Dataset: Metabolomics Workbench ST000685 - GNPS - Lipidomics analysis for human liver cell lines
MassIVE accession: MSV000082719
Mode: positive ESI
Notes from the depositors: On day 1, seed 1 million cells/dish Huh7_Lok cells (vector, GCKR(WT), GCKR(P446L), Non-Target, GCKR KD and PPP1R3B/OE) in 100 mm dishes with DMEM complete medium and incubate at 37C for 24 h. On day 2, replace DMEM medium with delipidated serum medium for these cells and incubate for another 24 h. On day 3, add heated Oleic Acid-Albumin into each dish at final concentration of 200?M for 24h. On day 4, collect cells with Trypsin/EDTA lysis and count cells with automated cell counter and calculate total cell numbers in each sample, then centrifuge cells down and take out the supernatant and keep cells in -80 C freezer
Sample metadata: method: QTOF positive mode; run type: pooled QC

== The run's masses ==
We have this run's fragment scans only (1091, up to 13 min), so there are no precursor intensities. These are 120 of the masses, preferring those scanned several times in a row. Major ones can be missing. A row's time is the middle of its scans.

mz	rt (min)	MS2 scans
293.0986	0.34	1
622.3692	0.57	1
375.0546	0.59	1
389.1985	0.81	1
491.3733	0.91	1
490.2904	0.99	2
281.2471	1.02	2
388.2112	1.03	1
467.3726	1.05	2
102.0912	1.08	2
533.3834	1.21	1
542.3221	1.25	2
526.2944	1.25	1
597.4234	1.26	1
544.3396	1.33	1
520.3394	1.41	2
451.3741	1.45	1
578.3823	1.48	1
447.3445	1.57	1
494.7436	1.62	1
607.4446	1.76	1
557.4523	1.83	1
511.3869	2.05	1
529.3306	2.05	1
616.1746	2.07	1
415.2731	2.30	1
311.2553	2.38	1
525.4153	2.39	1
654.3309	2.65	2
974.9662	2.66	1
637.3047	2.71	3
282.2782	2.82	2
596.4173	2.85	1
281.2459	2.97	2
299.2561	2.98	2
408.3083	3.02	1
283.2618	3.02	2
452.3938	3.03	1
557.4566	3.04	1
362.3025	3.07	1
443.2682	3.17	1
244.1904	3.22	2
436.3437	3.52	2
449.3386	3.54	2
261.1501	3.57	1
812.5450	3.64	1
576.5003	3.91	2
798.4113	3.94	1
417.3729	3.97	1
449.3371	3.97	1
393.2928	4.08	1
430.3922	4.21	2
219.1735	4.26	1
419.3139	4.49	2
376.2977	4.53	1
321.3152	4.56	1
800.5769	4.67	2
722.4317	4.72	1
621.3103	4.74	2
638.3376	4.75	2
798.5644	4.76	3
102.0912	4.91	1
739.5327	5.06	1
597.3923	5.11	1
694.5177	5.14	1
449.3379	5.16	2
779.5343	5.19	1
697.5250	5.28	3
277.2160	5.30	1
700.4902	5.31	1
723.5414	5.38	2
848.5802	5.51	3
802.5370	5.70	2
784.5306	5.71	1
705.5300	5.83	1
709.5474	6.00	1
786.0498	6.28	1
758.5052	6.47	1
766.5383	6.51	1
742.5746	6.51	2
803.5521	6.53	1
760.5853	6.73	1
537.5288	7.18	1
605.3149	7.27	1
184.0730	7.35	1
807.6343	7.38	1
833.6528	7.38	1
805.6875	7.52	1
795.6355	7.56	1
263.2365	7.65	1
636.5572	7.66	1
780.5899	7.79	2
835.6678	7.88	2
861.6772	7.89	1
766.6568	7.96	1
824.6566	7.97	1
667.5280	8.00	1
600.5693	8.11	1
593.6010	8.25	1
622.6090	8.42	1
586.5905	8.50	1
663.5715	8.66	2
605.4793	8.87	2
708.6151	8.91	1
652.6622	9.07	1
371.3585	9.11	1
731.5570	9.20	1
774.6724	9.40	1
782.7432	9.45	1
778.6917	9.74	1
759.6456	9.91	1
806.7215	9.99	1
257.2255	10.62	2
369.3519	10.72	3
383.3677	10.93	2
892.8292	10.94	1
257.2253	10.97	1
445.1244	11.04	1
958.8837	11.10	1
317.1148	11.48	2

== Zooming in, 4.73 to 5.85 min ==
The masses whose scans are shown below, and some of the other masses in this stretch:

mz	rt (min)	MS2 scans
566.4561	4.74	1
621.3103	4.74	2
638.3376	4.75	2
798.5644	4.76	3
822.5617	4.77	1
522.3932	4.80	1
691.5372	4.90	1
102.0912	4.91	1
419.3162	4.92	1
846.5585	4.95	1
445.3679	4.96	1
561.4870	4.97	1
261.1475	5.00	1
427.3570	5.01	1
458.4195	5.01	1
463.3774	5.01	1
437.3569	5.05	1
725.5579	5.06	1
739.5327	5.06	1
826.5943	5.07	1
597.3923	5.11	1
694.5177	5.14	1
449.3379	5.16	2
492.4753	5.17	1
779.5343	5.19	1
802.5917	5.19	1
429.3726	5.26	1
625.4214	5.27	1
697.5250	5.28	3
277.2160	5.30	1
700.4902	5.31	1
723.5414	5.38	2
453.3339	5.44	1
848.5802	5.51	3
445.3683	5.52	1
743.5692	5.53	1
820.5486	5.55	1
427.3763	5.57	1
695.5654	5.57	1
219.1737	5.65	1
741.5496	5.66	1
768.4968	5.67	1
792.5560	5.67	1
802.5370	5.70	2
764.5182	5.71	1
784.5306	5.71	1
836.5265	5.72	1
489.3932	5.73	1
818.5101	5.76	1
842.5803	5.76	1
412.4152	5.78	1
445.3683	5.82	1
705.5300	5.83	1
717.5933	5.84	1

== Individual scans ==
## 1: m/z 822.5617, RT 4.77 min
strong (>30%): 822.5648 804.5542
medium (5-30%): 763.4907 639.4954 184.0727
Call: Likely the lipid PC 38:6;O (C46H80NO9P, [M+H]+).
Assigned peaks: 184.0727 C5H15NO4P+; 763.4907 C43H72O9P+ (C3H9N lost); 804.5542 C46H79NO8P+ (H2O lost); 822.5648 C46H81NO9P+ (precursor)

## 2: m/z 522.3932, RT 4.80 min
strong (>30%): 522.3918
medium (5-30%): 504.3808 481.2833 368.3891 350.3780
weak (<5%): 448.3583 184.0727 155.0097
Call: Mass differences fit H2O to 504.3808. Tentative formulas, best first: C32H53NNaO3+, score 0.12. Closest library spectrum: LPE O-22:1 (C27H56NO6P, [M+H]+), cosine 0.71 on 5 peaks; too weak to name it.

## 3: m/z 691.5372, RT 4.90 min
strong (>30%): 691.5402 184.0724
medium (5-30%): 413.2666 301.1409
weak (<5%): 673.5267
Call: Tentative formulas, best first: C37H76N2O7P+, score 0.62. Top candidate: [M+H]+ of C37H75N2O7P. Assuming C37H76N2O7P+: assigned product ions: 673.5267 C37H74N2O6P+, 413.2666 C19H42O7P+, 184.0724 C5H15NO4P+.

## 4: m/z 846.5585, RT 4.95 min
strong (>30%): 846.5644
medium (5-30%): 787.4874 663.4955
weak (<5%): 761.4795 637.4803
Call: Likely the lipid PC 38:5;O (C46H82NO9P, [M+Na]+).
Assigned peaks: 787.4874 C43H73NaO9P+ (C3H9N lost); 846.5644 C46H82NNaO9P+ (precursor)

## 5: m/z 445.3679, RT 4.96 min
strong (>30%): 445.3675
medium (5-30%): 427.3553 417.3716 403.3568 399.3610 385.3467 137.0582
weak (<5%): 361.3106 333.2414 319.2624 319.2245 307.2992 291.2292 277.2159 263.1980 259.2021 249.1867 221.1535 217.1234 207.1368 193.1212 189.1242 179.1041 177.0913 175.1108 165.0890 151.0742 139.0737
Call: Composition C29H49O3+; not identified further.
Assigned peaks: 137.0582 C8H9O2+; 151.0742 C9H11O2+; 175.1108 C12H15O+; 177.0913 C11H13O2+; 193.1212 C12H17O2+; 207.1368 C13H19O2+; 217.1234 C14H17O2+; 221.1535 C14H21O2+; 277.2159 C18H29O2+; 291.2292 C19H31O2+; 307.2992 C21H39O+; 319.2245 C20H31O3+; 319.2624 C21H35O2+; 333.2414 C21H33O3+; 361.3106 C24H41O2+ (C5H8O lost); 385.3467 C27H45O+ (C2H4O2 lost); 399.3610 C28H47O+ (CH2O2 lost); 403.3568 C27H47O2+ (C2H2O lost); 417.3716 C28H49O2+ (CO lost); 427.3553 C29H47O2+ (H2O lost); 445.3675 C29H49O3+ (precursor)

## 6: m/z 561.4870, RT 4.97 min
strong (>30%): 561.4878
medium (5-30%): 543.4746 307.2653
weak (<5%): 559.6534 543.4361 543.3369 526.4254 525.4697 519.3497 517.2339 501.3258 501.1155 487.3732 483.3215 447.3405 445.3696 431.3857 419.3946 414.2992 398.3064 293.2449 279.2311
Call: Ion formula probably C36H65O4+.

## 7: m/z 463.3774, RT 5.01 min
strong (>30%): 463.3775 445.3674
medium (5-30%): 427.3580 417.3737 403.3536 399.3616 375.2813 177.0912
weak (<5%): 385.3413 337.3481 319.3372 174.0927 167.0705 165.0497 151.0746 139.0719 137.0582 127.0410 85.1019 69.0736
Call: C29H51O4+; most likely C29H50O4 as [M+H]+. No structure assigned.
Assigned peaks: 85.1019 C6H13+; 151.0746 C9H11O2+; 167.0705 C9H11O3+; 177.0912 C11H13O2+; 319.3372 C23H43+; 337.3481 C23H45O+; 399.3616 C28H47O+ (CH2O2 + H2O lost); 403.3536 C27H47O2+ (C2H4O2 lost); 417.3737 C28H49O2+ (CH2O2 lost); 427.3580 C29H47O2+ (2 H2O lost); 445.3674 C29H49O3+ (H2O lost); 463.3775 C29H51O4+ (precursor)
Structure candidates for C29H50O4 [M+H]+, most likely first: CC1=C(C)C(=O)C2(CCC(C)(O)CCCC(C)CCCC(C)CCCC(C)C)OC2(C)C1=O 0.12; Alpha-Tocospiro A, CC(=O)C1(O)C(C)=C(C)C(=O)C12CCC(C)(CCCC(C)CCCC(C)CCCC(C)C)O2 0.11; CC1=C(CCC(C)(O)CCCC(C)CCCC(C)CCCC(C)C)C(=O)C2(C)OC2(C)C1=O 0.11; CC(=O)C12OC(C)(CCCC(C)CCCC(C)CCCC(C)C)CCC1(O)C(=O)C(C)=C2C 0.05; CC1=C2CCC(C)(CCCC(C)CCCC(C)CCCC(C)C)OC23OC3(C)C(C)(O)C1=O 0.03; not listed 0.58

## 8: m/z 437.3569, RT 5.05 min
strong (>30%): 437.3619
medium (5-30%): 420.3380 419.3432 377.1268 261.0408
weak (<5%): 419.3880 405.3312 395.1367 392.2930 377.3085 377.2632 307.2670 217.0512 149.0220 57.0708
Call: Mass differences fit H2O to 419.3432, CH4O to 405.3312. Fragments with one fitting formula: 57.0708 C4H9+.

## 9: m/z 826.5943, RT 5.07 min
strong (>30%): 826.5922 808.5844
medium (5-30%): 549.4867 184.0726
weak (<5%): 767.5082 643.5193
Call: C46H85NO9P+; most likely C46H84NO9P as [M+H]+. No structure assigned.
Assigned peaks: 184.0726 C5H15NO4P+; 549.4867 C35H65O4+; 643.5193 C41H72O3P+; 808.5844 C46H83NO8P+ (H2O lost); 826.5922 C46H85NO9P+ (precursor)

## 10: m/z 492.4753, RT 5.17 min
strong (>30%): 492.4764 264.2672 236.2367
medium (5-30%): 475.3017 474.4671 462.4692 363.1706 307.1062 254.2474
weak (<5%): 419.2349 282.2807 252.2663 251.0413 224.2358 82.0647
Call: Composition C32H62NO2+; not identified further. Likely class: Sphingolipids.
Assigned peaks: 82.0647 C5H8N+; 224.2358 C15H30N+; 236.2367 C16H30N+; 252.2663 C17H34N+; 254.2474 C16H32NO+; 264.2672 C18H34N+; 282.2807 C18H36NO+; 462.4692 C31H60NO+ (CH2O lost); 474.4671 C32H60NO+ (H2O lost); 492.4764 C32H62NO2+ (precursor)

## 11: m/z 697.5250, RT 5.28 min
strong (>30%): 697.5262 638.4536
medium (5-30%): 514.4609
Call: Lipid SM 32:1;O2 (C37H75N2O6P, [M+Na]+); chains and positions are not fixed.
Assigned peaks: 638.4536 C34H66NNaO6P+ (C3H9N lost); 697.5262 C37H75N2NaO6P+ (precursor)

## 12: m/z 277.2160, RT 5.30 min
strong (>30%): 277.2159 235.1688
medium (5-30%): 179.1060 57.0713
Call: C18H29O2+; most likely C18H28O2 as [M+H]+. No structure assigned.
Assigned peaks: 179.1060 C11H15O2+ (C7H14 lost); 235.1688 C15H23O2+ (C3H6 lost); 277.2159 C18H29O2+ (precursor)

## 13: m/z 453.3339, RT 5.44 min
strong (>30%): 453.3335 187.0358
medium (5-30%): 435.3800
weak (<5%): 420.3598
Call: Tentative formulas, best first: C23H50O6P+, score 0.17.

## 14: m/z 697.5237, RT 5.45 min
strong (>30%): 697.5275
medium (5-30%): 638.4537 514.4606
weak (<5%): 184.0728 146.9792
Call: Lipid SM 32:1;O2 (C37H75N2O6P, [M+Na]+); chains and positions are not fixed.
Assigned peaks: 638.4537 C34H66NNaO6P+ (C3H9N lost); 697.5275 C37H75N2NaO6P+ (precursor)

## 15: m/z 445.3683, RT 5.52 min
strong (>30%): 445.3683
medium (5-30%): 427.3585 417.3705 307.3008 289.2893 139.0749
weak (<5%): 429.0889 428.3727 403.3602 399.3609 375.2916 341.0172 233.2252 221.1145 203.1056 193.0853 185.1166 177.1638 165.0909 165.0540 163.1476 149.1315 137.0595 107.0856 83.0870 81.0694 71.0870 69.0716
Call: Composition C29H49O3+; not identified further.
Assigned peaks: 81.0694 C6H9+; 107.0856 C8H11+; 137.0595 C8H9O2+; 139.0749 C8H11O2+; 149.1315 C11H17+; 163.1476 C12H19+; 165.0540 C9H9O3+; 165.0909 C10H13O2+; 177.1638 C13H21+; 185.1166 C10H17O3+; 193.0853 C11H13O3+; 203.1056 C13H15O2+; 233.2252 C17H29+; 289.2893 C21H37+; 307.3008 C21H39O+; 399.3609 C28H47O+ (CH2O2 lost); 417.3705 C28H49O2+ (CO lost); 427.3585 C29H47O2+ (H2O lost); 445.3683 C29H49O3+ (precursor)

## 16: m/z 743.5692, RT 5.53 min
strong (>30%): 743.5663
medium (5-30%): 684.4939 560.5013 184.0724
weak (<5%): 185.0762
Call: Mass differences fit C3H9N to 684.4939. Tentative formulas, best first: C41H80N2O7P+, score 0.35.

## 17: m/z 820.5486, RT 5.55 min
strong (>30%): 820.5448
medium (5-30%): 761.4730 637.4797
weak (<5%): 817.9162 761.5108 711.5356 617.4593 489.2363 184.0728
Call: C44H80NNaO9P+; most likely C44H80NO9P as [M+Na]+. No structure assigned. Likely class: Glycerophospholipids.
Assigned peaks: 489.2363 C25H39NaO6P+; 761.4730 C41H71NaO9P+ (C3H9N lost); 820.5448 C44H80NNaO9P+ (precursor)

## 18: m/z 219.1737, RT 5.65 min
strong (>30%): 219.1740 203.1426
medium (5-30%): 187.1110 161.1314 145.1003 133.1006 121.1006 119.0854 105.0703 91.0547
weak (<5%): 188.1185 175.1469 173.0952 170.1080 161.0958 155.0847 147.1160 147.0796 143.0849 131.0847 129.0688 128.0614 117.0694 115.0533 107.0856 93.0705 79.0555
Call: Composition C15H23O+; not identified further.
Assigned peaks: 91.0547 C7H7+; 93.0705 C7H9+; 105.0703 C8H9+; 107.0856 C8H11+; 115.0533 C9H7+; 117.0694 C9H9+; 119.0854 C9H11+; 121.1006 C9H13+ (C6H10O lost); 131.0847 C10H11+ (C5H12O lost); 133.1006 C10H13+ (C5H10O lost); 145.1003 C11H13+ (C4H10O lost); 147.0796 C10H11O+ (C5H12 lost); 147.1160 C11H15+ (C4H8O lost); 161.0958 C11H13O+ (C4H10 lost); 161.1314 C12H17+ (C3H6O lost); 175.1469 C13H19+ (C2H4O lost); 203.1426 C14H19O+ (CH4 lost); 219.1740 C15H23O+ (precursor)

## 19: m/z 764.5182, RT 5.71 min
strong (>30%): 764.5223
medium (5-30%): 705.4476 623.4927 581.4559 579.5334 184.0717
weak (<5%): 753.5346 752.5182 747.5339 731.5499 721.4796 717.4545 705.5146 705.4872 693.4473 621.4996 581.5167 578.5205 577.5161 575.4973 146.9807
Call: Composition C41H76NNaO8P+; not identified further. Likely class: Glycerophospholipids.
Assigned peaks: 146.9807 C2H5NaO4P+; 693.4473 C37H67NaO8P+ (C4H9N lost); 705.4476 C38H67NaO8P+ (C3H9N lost); 705.4872 C41H70O7P+; 705.5146 C40H75NaO6P+ (CHNO2 lost); 721.4796 C39H71NaO8P+ (C2H5N lost); 764.5223 C41H76NNaO8P+ (precursor)

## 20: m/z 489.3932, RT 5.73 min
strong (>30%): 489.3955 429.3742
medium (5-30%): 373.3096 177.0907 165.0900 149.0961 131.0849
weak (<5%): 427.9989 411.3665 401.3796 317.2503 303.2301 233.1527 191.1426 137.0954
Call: Composition C31H53O4+; not identified further.
Assigned peaks: 131.0849 C10H11+; 137.0954 C9H13O+; 149.0961 C10H13O+; 165.0900 C10H13O2+; 177.0907 C11H13O2+; 191.1426 C13H19O+; 233.1527 C15H21O2+; 303.2301 C20H31O2+; 373.3096 C25H41O2+; 401.3796 C28H49O+ (C3H4O3 lost); 429.3742 C29H49O2+ (C2H4O2 lost); 489.3955 C31H53O4+ (precursor)

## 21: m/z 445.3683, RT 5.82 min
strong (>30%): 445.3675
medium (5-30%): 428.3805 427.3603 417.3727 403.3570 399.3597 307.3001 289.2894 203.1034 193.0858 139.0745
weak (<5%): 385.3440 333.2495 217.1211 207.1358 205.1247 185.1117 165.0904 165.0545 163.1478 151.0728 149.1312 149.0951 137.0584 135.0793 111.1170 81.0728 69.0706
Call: Composition C29H49O3+; not identified further.
Assigned peaks: 69.0706 C5H9+; 111.1170 C8H15+; 135.0793 C9H11O+; 137.0584 C8H9O2+; 139.0745 C8H11O2+; 149.0951 C10H13O+; 149.1312 C11H17+; 163.1478 C12H19+; 165.0545 C9H9O3+; 165.0904 C10H13O2+; 193.0858 C11H13O3+; 217.1211 C14H17O2+; 289.2894 C21H37+; 307.3001 C21H39O+; 385.3440 C27H45O+ (C2H4O2 lost); 399.3597 C28H47O+ (CH2O2 lost); 403.3570 C27H47O2+ (C2H2O lost); 417.3727 C28H49O2+ (CO lost); 445.3675 C29H49O3+ (precursor)

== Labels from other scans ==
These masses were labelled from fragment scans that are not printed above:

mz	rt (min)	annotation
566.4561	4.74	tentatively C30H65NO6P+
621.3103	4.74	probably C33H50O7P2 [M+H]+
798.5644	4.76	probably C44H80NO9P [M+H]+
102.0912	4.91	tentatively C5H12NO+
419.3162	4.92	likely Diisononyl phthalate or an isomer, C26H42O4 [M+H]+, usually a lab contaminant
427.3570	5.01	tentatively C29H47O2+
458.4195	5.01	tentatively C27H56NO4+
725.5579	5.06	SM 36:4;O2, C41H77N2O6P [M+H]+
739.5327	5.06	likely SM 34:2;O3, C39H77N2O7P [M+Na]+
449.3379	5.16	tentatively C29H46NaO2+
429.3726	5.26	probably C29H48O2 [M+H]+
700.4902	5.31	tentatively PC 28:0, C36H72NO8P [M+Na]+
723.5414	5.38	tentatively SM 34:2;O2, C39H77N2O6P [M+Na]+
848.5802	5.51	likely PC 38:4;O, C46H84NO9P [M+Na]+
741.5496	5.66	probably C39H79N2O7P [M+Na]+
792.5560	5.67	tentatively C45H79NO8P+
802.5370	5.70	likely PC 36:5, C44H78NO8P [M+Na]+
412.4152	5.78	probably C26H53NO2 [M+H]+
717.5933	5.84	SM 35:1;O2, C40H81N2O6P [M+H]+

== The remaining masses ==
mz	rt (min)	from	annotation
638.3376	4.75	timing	probably [M+NH4]+ of the molecule that gives 621.3103 (C33H50O7P2)
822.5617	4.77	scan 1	likely PC 38:6;O, C46H80NO9P [M+H]+
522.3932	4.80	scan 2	unassigned
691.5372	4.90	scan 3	unassigned
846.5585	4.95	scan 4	likely PC 38:5;O, C46H82NO9P [M+Na]+
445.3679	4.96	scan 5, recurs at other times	C29H49O3+ (perhaps background, or a peak's tail)
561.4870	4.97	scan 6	tentatively C36H65O4+
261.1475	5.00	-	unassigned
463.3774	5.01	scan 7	probably C29H50O4 [M+H]+
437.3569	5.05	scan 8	unassigned
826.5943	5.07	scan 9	probably C46H84NO9P [M+H]+
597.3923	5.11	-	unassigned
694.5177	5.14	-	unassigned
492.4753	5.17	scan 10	C32H62NO2+
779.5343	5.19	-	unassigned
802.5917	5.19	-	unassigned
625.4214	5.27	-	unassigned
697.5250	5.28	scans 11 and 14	SM 32:1;O2, C37H75N2O6P [M+Na]+
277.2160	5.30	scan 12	probably C18H28O2 [M+H]+
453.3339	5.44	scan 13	unassigned
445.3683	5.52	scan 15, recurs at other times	C29H49O3+ (perhaps background, or a peak's tail)
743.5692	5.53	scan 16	unassigned
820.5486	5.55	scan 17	probably C44H80NO9P [M+Na]+
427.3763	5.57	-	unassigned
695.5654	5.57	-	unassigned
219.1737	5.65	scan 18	C15H23O+
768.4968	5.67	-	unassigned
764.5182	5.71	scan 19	C41H76NNaO8P+
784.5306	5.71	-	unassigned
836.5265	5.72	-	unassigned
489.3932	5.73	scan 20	C31H53O4+
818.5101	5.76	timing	probably [M+K]+ of the molecule that gives 802.5370 (likely PC 36:5)
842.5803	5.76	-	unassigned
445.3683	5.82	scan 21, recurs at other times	C29H49O3+ (perhaps background, or a peak's tail)
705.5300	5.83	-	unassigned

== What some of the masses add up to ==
- At 4.74 min, 2 masses probably come from one molecule, C33H50O7P2: 621.3103 [M+H]+ and 638.3376 [M+NH4]+.
- At 5.70 min, 2 masses probably come from one molecule, likely PC 36:5 (C44H78NO8P): 802.5370 [M+Na]+ and 818.5101 [M+K]+.